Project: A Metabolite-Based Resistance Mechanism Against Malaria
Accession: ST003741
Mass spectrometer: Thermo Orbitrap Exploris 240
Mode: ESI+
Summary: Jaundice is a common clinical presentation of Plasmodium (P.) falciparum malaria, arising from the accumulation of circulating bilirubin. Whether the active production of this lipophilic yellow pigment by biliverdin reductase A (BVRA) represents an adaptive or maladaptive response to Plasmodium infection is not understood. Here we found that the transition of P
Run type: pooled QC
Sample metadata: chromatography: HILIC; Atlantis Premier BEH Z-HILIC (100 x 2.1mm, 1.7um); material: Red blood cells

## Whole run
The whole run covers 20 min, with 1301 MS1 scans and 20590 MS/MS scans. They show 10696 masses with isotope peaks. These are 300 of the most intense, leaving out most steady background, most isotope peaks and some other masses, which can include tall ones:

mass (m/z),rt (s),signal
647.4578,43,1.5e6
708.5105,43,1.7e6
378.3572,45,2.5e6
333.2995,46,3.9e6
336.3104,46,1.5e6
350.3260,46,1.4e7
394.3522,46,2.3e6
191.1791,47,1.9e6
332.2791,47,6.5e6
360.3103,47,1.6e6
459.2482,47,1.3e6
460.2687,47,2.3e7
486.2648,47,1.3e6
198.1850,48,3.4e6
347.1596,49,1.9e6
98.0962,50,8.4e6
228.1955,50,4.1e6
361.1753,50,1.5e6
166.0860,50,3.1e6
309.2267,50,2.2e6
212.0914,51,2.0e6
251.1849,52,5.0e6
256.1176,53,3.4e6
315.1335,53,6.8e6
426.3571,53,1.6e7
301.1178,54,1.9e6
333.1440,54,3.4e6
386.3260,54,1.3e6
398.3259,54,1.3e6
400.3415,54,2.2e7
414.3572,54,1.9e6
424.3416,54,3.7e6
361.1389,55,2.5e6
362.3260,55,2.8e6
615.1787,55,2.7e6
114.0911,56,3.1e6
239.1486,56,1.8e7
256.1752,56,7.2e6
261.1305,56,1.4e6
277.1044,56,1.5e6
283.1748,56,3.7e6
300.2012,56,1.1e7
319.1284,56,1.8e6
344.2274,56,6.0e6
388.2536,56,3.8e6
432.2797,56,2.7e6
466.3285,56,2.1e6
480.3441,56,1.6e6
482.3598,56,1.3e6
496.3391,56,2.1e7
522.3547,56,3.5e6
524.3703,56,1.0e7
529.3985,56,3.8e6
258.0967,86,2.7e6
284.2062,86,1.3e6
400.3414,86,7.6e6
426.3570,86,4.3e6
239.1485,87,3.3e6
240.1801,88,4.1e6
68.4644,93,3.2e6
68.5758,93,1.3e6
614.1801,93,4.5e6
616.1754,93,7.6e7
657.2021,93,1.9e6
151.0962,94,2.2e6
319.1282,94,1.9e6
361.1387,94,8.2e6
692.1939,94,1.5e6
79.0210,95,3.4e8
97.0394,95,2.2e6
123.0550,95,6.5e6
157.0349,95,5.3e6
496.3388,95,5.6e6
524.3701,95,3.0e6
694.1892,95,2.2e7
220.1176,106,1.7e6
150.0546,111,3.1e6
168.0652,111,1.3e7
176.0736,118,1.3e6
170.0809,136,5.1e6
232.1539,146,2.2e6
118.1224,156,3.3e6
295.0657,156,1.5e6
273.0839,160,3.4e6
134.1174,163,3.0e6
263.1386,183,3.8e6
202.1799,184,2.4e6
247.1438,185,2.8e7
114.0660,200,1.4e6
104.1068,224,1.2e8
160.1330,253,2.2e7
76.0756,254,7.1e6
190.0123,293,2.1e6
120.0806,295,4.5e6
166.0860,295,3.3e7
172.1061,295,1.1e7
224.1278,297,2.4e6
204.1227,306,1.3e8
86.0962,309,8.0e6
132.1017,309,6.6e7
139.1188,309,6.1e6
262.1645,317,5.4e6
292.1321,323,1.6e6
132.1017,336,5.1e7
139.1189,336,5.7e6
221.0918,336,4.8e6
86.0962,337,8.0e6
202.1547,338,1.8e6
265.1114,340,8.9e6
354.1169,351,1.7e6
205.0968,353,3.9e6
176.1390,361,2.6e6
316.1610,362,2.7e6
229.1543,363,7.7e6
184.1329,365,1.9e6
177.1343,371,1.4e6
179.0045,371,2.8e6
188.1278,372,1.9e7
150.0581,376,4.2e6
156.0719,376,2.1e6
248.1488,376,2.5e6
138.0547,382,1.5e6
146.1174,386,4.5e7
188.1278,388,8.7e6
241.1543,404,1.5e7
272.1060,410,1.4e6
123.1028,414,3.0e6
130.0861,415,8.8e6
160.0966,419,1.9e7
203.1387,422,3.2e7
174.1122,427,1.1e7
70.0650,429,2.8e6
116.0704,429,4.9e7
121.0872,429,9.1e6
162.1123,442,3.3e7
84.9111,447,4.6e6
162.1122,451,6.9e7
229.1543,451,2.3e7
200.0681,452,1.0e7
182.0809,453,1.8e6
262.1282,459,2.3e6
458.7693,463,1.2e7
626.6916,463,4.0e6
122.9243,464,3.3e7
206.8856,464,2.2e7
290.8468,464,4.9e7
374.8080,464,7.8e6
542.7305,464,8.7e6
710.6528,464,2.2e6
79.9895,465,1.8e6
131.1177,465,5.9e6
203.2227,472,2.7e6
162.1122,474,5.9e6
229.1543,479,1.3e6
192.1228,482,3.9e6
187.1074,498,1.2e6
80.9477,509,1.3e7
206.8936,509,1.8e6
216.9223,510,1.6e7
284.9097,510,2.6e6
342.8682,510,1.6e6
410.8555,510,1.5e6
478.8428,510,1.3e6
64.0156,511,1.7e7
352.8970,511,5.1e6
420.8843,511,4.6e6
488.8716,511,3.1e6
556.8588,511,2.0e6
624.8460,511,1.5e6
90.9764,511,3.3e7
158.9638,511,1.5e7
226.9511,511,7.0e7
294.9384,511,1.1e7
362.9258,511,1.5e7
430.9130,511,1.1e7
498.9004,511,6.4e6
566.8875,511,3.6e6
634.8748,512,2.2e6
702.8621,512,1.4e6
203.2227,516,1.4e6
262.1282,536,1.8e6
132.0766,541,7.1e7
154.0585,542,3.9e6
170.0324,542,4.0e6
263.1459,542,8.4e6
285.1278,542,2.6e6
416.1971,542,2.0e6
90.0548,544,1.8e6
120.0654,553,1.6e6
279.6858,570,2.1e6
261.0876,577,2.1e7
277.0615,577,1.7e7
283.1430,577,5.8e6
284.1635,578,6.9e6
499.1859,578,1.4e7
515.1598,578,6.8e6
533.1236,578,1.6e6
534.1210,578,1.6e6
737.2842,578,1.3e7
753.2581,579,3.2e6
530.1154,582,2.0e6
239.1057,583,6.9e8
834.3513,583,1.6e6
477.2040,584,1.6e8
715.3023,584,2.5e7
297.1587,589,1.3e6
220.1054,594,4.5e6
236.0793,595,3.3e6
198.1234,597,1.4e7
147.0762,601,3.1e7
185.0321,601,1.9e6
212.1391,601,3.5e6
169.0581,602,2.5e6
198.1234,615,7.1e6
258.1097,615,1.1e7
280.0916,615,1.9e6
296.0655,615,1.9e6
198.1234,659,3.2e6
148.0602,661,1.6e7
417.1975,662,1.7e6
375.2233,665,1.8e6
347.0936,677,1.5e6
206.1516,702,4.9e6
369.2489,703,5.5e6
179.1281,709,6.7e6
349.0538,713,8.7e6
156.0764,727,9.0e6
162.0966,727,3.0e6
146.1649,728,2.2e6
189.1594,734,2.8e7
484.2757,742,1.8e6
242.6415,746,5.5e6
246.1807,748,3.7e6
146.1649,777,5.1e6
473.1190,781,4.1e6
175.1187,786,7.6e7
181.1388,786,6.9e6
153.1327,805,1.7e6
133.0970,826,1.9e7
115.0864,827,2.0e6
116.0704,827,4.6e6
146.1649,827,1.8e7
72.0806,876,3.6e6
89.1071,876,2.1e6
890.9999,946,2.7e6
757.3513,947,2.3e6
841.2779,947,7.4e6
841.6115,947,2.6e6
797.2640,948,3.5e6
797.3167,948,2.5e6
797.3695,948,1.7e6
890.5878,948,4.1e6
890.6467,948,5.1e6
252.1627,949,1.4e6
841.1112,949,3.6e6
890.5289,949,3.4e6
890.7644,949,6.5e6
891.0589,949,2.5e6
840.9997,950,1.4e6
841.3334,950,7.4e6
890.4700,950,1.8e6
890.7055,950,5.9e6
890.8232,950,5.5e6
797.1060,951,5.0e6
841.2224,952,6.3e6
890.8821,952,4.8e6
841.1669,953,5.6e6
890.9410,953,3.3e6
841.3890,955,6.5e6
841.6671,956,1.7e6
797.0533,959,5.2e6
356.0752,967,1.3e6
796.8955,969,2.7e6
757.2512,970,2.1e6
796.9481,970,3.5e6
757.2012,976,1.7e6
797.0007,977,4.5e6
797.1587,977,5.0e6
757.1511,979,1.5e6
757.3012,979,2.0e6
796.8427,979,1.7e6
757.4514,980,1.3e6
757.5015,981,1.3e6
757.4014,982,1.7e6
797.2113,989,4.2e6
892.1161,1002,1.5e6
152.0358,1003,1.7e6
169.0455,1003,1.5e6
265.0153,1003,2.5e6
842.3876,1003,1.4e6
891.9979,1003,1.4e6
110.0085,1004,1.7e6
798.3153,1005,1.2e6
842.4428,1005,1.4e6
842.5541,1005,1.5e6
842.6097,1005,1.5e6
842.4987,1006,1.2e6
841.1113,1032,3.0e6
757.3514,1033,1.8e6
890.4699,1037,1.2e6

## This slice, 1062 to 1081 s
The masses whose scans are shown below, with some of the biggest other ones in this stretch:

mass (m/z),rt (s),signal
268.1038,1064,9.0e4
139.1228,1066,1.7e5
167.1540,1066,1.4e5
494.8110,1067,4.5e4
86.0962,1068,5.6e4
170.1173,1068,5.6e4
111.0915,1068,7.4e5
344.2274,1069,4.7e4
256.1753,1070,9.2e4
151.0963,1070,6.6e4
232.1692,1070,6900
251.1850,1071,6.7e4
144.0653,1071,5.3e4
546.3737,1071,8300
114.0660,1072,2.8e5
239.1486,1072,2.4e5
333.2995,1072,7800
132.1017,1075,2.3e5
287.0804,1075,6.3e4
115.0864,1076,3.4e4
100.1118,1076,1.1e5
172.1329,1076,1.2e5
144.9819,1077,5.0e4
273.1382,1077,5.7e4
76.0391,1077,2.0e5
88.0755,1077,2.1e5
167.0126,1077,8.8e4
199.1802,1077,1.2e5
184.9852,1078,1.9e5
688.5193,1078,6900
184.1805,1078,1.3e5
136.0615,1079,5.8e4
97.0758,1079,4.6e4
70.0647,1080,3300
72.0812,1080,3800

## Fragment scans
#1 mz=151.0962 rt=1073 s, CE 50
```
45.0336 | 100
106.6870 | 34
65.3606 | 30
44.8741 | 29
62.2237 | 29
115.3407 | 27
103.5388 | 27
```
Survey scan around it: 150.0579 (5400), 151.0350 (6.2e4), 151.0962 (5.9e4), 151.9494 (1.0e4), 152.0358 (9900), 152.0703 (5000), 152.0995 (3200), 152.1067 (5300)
Composition C6H15O4+; not identified further. This scan alone may not settle the call. Much of the strong signal is not assigned to this ion. The spectrum may be mixed.

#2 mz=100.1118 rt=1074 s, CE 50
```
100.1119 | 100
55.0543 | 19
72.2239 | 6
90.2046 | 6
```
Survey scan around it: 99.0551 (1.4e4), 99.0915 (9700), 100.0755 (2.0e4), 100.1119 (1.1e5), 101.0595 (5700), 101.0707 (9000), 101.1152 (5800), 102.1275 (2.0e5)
Composition C6H14N+; not identified further. This scan alone may not settle the call. Confidence 0.98.
Peak formulas, by exact mass:
100.1119 = precursor
55.0543 = C4H7+ (loss of C2H7N)

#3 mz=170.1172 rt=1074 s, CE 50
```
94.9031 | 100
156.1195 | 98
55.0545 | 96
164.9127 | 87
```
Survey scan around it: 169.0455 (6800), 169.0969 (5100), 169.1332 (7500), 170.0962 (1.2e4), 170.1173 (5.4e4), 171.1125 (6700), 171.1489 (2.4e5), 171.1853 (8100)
Ion formula probably C9H16NO2+. Much of the strong signal is not assigned to this ion.

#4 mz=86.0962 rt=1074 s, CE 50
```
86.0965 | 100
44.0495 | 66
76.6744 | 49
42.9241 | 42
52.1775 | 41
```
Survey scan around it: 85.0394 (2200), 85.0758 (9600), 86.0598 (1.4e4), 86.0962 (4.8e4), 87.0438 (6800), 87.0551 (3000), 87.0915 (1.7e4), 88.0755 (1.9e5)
Ion formula probably C5H12N+. May be an in-source fragment.

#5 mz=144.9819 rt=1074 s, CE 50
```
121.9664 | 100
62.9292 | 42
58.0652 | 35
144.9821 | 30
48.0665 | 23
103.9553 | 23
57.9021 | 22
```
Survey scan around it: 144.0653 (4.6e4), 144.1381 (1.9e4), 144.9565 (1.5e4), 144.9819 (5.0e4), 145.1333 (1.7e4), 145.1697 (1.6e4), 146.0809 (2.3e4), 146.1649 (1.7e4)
Likely inorganic or metal-containing ion. This scan alone may not settle the call. Confidence 0.78. The spectrum may be mixed.

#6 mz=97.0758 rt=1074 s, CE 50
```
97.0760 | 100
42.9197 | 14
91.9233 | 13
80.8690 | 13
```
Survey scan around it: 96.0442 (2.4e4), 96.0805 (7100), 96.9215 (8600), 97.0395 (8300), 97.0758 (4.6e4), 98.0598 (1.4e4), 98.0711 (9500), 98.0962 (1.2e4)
Ion formula probably C5H9N2+.

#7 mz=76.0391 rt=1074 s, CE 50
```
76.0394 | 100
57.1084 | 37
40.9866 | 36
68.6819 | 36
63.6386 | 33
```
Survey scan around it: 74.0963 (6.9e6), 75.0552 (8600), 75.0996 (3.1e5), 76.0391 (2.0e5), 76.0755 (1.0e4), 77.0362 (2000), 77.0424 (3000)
Ion formula probably C2H6NO2+. This scan alone may not settle the call. Much of the strong signal is not assigned to this ion.

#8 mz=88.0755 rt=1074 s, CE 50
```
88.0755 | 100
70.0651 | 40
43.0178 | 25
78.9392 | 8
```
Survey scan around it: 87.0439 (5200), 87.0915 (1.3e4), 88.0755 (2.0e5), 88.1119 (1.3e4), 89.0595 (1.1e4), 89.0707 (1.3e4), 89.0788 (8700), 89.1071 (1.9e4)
Ion C4H10NO+, likely [M+H]+ of C4H9NO; structure open. Confidence 0.83.
Possible structures for C4H9NO [M+H]+ (probability):
2-(1-Aziridinyl)ethanol, OCCN1CC1: 32%
3-aminobut-3-en-2-ol, C=C(N)C(C)O: 4%
(1-methylaziridin-2-yl)methanol, CN1CC1CO: 3%
something else: 61%
Peak formulas, by exact mass:
88.0755 = precursor
70.0651 = C4H8N+ (loss of H2O)
43.0178 = C2H3O+ (loss of C2H7N)

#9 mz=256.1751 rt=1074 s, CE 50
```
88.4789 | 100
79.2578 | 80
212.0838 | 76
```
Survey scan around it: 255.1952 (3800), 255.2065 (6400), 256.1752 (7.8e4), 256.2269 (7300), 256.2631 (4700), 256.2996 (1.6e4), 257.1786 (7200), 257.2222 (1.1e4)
Ion formula probably C10H26NO6+. This ion alone may not settle the call. Much of the strong signal is not assigned to this ion.

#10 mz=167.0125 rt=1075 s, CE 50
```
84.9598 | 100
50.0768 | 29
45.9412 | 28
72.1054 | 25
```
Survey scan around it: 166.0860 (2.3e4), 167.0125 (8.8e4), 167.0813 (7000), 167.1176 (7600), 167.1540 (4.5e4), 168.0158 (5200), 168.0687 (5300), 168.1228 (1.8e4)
Reads as calcium adduct ion (CaC5H7N2O2+). This scan alone may not settle the call. Confidence 0.85.

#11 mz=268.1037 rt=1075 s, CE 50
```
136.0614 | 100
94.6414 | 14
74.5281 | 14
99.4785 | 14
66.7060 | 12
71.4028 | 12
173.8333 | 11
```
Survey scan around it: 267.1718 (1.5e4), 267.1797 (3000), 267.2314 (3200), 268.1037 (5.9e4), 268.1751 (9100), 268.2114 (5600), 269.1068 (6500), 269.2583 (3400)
Composition C10H14N5O4+; not identified further. This scan alone may not settle the call. Confidence 0.95.
Possible structures for C10H13N5O4 [M+H]+ (probability):
2-(hydroxymethyl)-5-(2-imino-1H-purin-9-yl)oxolane-3,4-diol, N=c1nc2c(c[nH]1)ncn2C1OC(CO)C(O)C1O: 14%
Adenosine, Nc1ncnc2c1ncn2C1OC(CO)C(O)C1O: 5%
2-(6-aminopurin-9-yl)oxane-3,4,5-triol, Nc1ncnc2c1ncn2C1OCC(O)C(O)C1O: 4%
something else: 77%
Peak formulas, by exact mass:
136.0614 = C5H6N5+ (loss of C5H8O4)

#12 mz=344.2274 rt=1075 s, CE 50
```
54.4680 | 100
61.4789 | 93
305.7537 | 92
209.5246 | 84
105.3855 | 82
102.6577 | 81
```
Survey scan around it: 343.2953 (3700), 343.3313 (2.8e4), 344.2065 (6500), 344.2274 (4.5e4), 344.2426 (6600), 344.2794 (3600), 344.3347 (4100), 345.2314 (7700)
Ion formula probably C14H34NO8+. This scan alone may not settle the call. Much of the strong signal is not assigned to this ion.

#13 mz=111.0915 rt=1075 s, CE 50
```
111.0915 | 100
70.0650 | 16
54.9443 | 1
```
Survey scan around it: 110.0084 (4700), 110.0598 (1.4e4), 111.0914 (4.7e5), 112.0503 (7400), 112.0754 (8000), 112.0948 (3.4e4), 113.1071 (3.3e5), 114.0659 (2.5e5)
Composition C6H11N2+; not identified further. This scan alone may not settle the call. Confidence 0.97.
Peak formulas, by exact mass:
111.0915 = precursor
70.0650 = C4H8N+ (loss of C2H3N)

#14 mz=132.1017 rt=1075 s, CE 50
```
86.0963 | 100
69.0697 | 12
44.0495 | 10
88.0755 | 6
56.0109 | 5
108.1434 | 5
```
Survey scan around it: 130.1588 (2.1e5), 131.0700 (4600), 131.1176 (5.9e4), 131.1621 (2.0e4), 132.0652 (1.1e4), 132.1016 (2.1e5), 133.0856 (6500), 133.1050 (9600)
Likely Leucine, CC(C)CC(N)C(=O)O or a close isomer (C6H13NO2, [M+H]+). Confidence 0.81.
Peak formulas, by exact mass:
88.0755 = C4H10NO+ (loss of C2H4O)
86.0963 = C5H12N+ (loss of CH2O2)
69.0697 = C5H9+ (loss of CH5NO2)
44.0495 = C2H6N+ (loss of C4H8O2)

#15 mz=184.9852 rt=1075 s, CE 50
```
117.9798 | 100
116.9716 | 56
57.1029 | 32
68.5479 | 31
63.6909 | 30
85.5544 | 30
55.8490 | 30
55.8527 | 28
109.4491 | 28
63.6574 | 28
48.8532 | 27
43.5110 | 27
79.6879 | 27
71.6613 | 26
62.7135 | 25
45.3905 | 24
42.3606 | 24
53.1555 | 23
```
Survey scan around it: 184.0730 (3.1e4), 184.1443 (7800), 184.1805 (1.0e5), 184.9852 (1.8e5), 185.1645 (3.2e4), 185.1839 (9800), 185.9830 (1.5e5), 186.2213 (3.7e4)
Likely inorganic or metal-containing ion. This scan alone may not settle the call. Confidence 0.78.

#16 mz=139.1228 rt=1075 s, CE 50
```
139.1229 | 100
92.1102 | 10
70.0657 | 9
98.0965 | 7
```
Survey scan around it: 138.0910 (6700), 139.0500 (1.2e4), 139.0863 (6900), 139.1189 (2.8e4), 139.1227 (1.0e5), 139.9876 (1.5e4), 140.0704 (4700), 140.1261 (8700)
Composition C8H15N2+; not identified further. Confidence 0.99.
Peak formulas, by exact mass:
139.1229 = precursor
98.0965 = C6H12N+ (loss of C2H3N)
70.0657 = C4H8N+ (loss of C4H7N)

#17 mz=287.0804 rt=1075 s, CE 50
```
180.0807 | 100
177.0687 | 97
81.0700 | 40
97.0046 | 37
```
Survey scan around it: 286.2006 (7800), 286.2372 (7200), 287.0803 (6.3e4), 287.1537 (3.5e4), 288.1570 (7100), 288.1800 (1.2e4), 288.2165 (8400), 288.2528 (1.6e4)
Ion formula probably C9H21O6P2+. This scan alone may not settle the call.

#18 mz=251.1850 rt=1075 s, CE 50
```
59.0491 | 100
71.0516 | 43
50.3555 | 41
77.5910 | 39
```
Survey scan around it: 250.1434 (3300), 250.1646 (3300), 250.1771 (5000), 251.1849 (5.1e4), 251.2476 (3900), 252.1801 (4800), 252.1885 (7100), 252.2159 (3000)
Composition C12H27O5+; not identified further. This scan alone may not settle the call. Much of the strong signal is not assigned to this ion.

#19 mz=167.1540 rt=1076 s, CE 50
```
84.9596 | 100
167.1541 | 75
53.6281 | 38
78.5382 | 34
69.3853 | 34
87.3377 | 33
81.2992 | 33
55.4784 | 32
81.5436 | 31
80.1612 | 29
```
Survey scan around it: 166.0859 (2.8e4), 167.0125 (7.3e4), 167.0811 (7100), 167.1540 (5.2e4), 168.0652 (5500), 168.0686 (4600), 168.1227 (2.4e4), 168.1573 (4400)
Ion formula probably C10H19N2+. This scan alone may not settle the call. Much of the strong signal is not assigned to this ion. The spectrum may be mixed.

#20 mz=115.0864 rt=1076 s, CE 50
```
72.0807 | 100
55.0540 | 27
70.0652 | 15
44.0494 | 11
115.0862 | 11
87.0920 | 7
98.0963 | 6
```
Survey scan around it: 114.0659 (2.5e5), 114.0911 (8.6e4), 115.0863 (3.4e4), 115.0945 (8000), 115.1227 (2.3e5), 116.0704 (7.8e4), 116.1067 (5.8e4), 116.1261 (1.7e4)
Ion C5H11N2O+, likely [M+H]+ of C5H10N2O; structure open. Confidence 0.90. The spectrum may be mixed.
Peak formulas, by exact mass:
115.0862 = precursor
87.0920 = C4H11N2+ (loss of CO)
72.0807 = C4H10N+ (loss of HNCO)
70.0652 = C4H8N+ (loss of CH3NO)
55.0540 = C4H7+ (loss of CH4N2O)
44.0494 = C2H6N+ (loss of C3H5NO)

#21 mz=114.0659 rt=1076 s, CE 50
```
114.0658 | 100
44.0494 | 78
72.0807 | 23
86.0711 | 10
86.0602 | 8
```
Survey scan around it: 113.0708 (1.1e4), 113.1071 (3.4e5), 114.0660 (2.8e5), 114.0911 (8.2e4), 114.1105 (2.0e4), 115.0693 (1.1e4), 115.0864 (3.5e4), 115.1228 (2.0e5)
[M+H]+ of C4H7N3O, probably Creatinine, CN1CC(=O)NC1=N. Confidence 0.87. Class: Carboxylic acids and derivatives.
Possible structures for C4H7N3O [M+H]+ (probability):
Creatinine, CN1CC(=O)NC1=N: 87%
something else: 13%
Peak formulas, by exact mass:
114.0658 = precursor
86.0711 = C3H8N3+ (loss of CO)
44.0494 = C2H6N+ (loss of C2H2N2O)

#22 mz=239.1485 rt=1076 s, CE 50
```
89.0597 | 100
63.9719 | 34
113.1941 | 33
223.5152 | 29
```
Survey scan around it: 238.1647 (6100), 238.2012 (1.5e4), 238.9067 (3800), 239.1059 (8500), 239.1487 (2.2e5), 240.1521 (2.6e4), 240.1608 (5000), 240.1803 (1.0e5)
Tentatively pentaethylene glycol, OCCOCCOCCOCCOCCO (C10H22O6, [M+H]+). This scan alone may not settle the call. Confidence 0.55.
Possible structures for C10H22O6 [M+H]+ (probability):
pentaethylene glycol, OCCOCCOCCOCCOCCO: 55%
something else: 45%
Peak formulas, by exact mass:
89.0597 = C4H9O2+ (loss of C6H14O4)

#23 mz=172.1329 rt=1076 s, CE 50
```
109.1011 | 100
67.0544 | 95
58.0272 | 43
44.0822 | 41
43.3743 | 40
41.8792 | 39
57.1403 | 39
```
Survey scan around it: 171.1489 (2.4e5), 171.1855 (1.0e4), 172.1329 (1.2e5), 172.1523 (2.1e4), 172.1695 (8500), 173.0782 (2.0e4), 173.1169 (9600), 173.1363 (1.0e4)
Composition C9H18NO2+; not identified further. Much of the strong signal is not assigned to this ion.

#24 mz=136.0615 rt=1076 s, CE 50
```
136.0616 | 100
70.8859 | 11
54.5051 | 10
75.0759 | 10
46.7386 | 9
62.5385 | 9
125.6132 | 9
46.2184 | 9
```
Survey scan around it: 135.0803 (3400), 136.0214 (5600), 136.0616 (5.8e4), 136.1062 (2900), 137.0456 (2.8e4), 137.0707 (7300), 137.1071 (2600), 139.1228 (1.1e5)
Composition C5H6N5+; not identified further. This scan alone may not settle the call.

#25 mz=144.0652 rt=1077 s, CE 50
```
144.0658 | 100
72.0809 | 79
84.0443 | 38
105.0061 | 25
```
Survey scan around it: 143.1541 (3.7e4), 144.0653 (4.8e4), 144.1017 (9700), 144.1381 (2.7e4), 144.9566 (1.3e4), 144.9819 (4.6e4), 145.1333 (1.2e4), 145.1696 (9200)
Ion C6H10NO3+, likely [M+H]+ of C6H9NO3; structure open. Confidence 0.77. The spectrum may be mixed.
Possible structures for C6H9NO3 [M+H]+ (probability):
Trimethadione, CN1C(=O)OC(C)(C)C1=O: 38%
5,6-dimethylmorpholine-2,3-dione, CC1NC(=O)C(=O)OC1C: 4%
something else: 58%
Peak formulas, by exact mass:
144.0658 = precursor
84.0443 = C4H6NO+ (loss of C2H4O2)
72.0809 = C4H10N+ (loss of C2O3)

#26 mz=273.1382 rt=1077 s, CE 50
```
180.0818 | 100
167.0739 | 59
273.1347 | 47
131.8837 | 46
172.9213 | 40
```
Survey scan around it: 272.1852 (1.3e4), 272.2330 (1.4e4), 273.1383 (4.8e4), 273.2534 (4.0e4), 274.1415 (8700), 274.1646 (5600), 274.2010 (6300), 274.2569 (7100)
Composition C19H17N2+; not identified further. This scan alone may not settle the call. The spectrum may be mixed.

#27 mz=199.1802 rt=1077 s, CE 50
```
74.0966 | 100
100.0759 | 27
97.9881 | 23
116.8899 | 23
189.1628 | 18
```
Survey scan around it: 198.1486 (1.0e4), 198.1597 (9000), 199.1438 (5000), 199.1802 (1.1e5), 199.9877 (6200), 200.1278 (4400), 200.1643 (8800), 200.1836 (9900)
Ion C11H23N2O+, likely [M+H]+ of C11H22N2O; structure open. Confidence 0.80.
Possible structures for C11H22N2O [M+H]+ (probability):
3-cyclohexyl-1,1-diethylurea, CCN(CC)C(=O)NC1CCCCC1: 37%
something else: 63%
Peak formulas, by exact mass:
100.0759 = C5H10NO+ (loss of C6H13N)
74.0966 = C4H12N+ (loss of C7H11NO)

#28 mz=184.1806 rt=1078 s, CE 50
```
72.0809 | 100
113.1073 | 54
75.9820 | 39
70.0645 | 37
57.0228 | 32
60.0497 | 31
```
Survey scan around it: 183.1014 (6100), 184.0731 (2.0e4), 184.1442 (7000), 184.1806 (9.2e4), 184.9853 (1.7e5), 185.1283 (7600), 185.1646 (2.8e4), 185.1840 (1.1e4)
Ion formula probably C10H22N3+. Confidence 0.85.
Peak formulas, by exact mass:
113.1073 = C6H13N2+ (loss of C4H9N)
72.0809 = C4H10N+ (loss of C6H12N2)
70.0645 = C4H8N+ (loss of C6H14N2)

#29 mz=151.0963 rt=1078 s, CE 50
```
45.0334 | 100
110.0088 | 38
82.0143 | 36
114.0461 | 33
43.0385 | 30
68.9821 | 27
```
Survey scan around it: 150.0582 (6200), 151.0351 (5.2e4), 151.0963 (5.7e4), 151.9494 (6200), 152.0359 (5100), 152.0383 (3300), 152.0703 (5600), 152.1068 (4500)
[M+H]+ of C6H14O4, probably Triethylene glycol, OCCOCCOCCO. Much of the strong signal is not assigned to this ion. The spectrum may be mixed.

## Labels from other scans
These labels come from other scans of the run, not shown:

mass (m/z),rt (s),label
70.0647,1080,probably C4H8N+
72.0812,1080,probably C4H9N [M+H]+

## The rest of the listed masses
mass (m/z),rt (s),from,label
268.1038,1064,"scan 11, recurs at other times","probably C10H14N5O4+ (perhaps background, or a peak's tail)"
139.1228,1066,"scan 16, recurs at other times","C8H15N2+ (perhaps background, or a peak's tail)"
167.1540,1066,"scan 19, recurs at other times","tentatively C10H19N2+ (the spectrum may be mixed) (perhaps background, or a peak's tail)"
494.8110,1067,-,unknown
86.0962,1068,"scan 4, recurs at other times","tentatively C5H12N+ (perhaps background, or a peak's tail)"
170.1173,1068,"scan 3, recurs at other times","tentatively C9H16NO2+ (the spectrum may be mixed) (perhaps background, or a peak's tail)"
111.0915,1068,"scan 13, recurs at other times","probably C6H11N2+ (perhaps background, or a peak's tail)"
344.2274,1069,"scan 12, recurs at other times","tentatively C14H34NO8+ (the spectrum may be mixed) (perhaps background, or a peak's tail)"
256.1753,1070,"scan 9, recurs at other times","tentatively C10H26NO6+ (the spectrum may be mixed) (perhaps background, or a peak's tail)"
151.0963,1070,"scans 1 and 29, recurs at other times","likely Triethylene glycol, C6H14O4 [M+H]+ (the spectrum may be mixed), usually a lab contaminant (perhaps background, or a peak's tail)"
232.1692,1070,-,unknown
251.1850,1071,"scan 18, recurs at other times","probably C12H27O5+ (the spectrum may be mixed) (perhaps background, or a peak's tail)"
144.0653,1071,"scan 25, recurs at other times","probably C6H9NO3 [M+H]+ (the spectrum may be mixed) (perhaps background, or a peak's tail)"
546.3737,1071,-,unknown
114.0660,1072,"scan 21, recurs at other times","likely Creatinine, C4H7N3O [M+H]+ (perhaps background, or a peak's tail)"
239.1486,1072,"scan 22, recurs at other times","tentatively pentaethylene glycol, C10H22O6 [M+H]+, usually a lab contaminant (perhaps background, or a peak's tail)"
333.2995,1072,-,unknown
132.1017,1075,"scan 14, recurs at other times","likely Leucine or an isomer, C6H13NO2 [M+H]+ (perhaps background, or a peak's tail)"
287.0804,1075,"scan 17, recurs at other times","tentatively C9H21O6P2+ (perhaps background, or a peak's tail)"
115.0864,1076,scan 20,probably C5H10N2O [M+H]+ (the spectrum may be mixed)
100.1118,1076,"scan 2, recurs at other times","probably C6H14N+ (perhaps background, or a peak's tail)"
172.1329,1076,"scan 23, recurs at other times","probably C9H18NO2+ (the spectrum may be mixed) (perhaps background, or a peak's tail)"
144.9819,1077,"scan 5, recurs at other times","probably an inorganic or metal-containing ion (perhaps background, or a peak's tail)"
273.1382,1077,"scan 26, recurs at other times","probably C19H17N2+ (the spectrum may be mixed) (perhaps background, or a peak's tail)"
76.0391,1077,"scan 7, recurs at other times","tentatively C2H6NO2+ (the spectrum may be mixed) (perhaps background, or a peak's tail)"
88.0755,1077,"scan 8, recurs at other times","probably C4H9NO [M+H]+ (perhaps background, or a peak's tail)"
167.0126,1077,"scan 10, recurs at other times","probably a calcium adduct ion (perhaps background, or a peak's tail)"
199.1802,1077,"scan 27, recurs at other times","probably C11H22N2O [M+H]+ (perhaps background, or a peak's tail)"
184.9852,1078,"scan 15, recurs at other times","probably an inorganic or metal-containing ion (perhaps background, or a peak's tail)"
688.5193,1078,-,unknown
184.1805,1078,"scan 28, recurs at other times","tentatively C10H22N3+ (perhaps background, or a peak's tail)"
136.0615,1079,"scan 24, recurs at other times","probably C5H6N5+ (perhaps background, or a peak's tail)"
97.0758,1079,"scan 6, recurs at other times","tentatively C5H9N2+ (perhaps background, or a peak's tail)"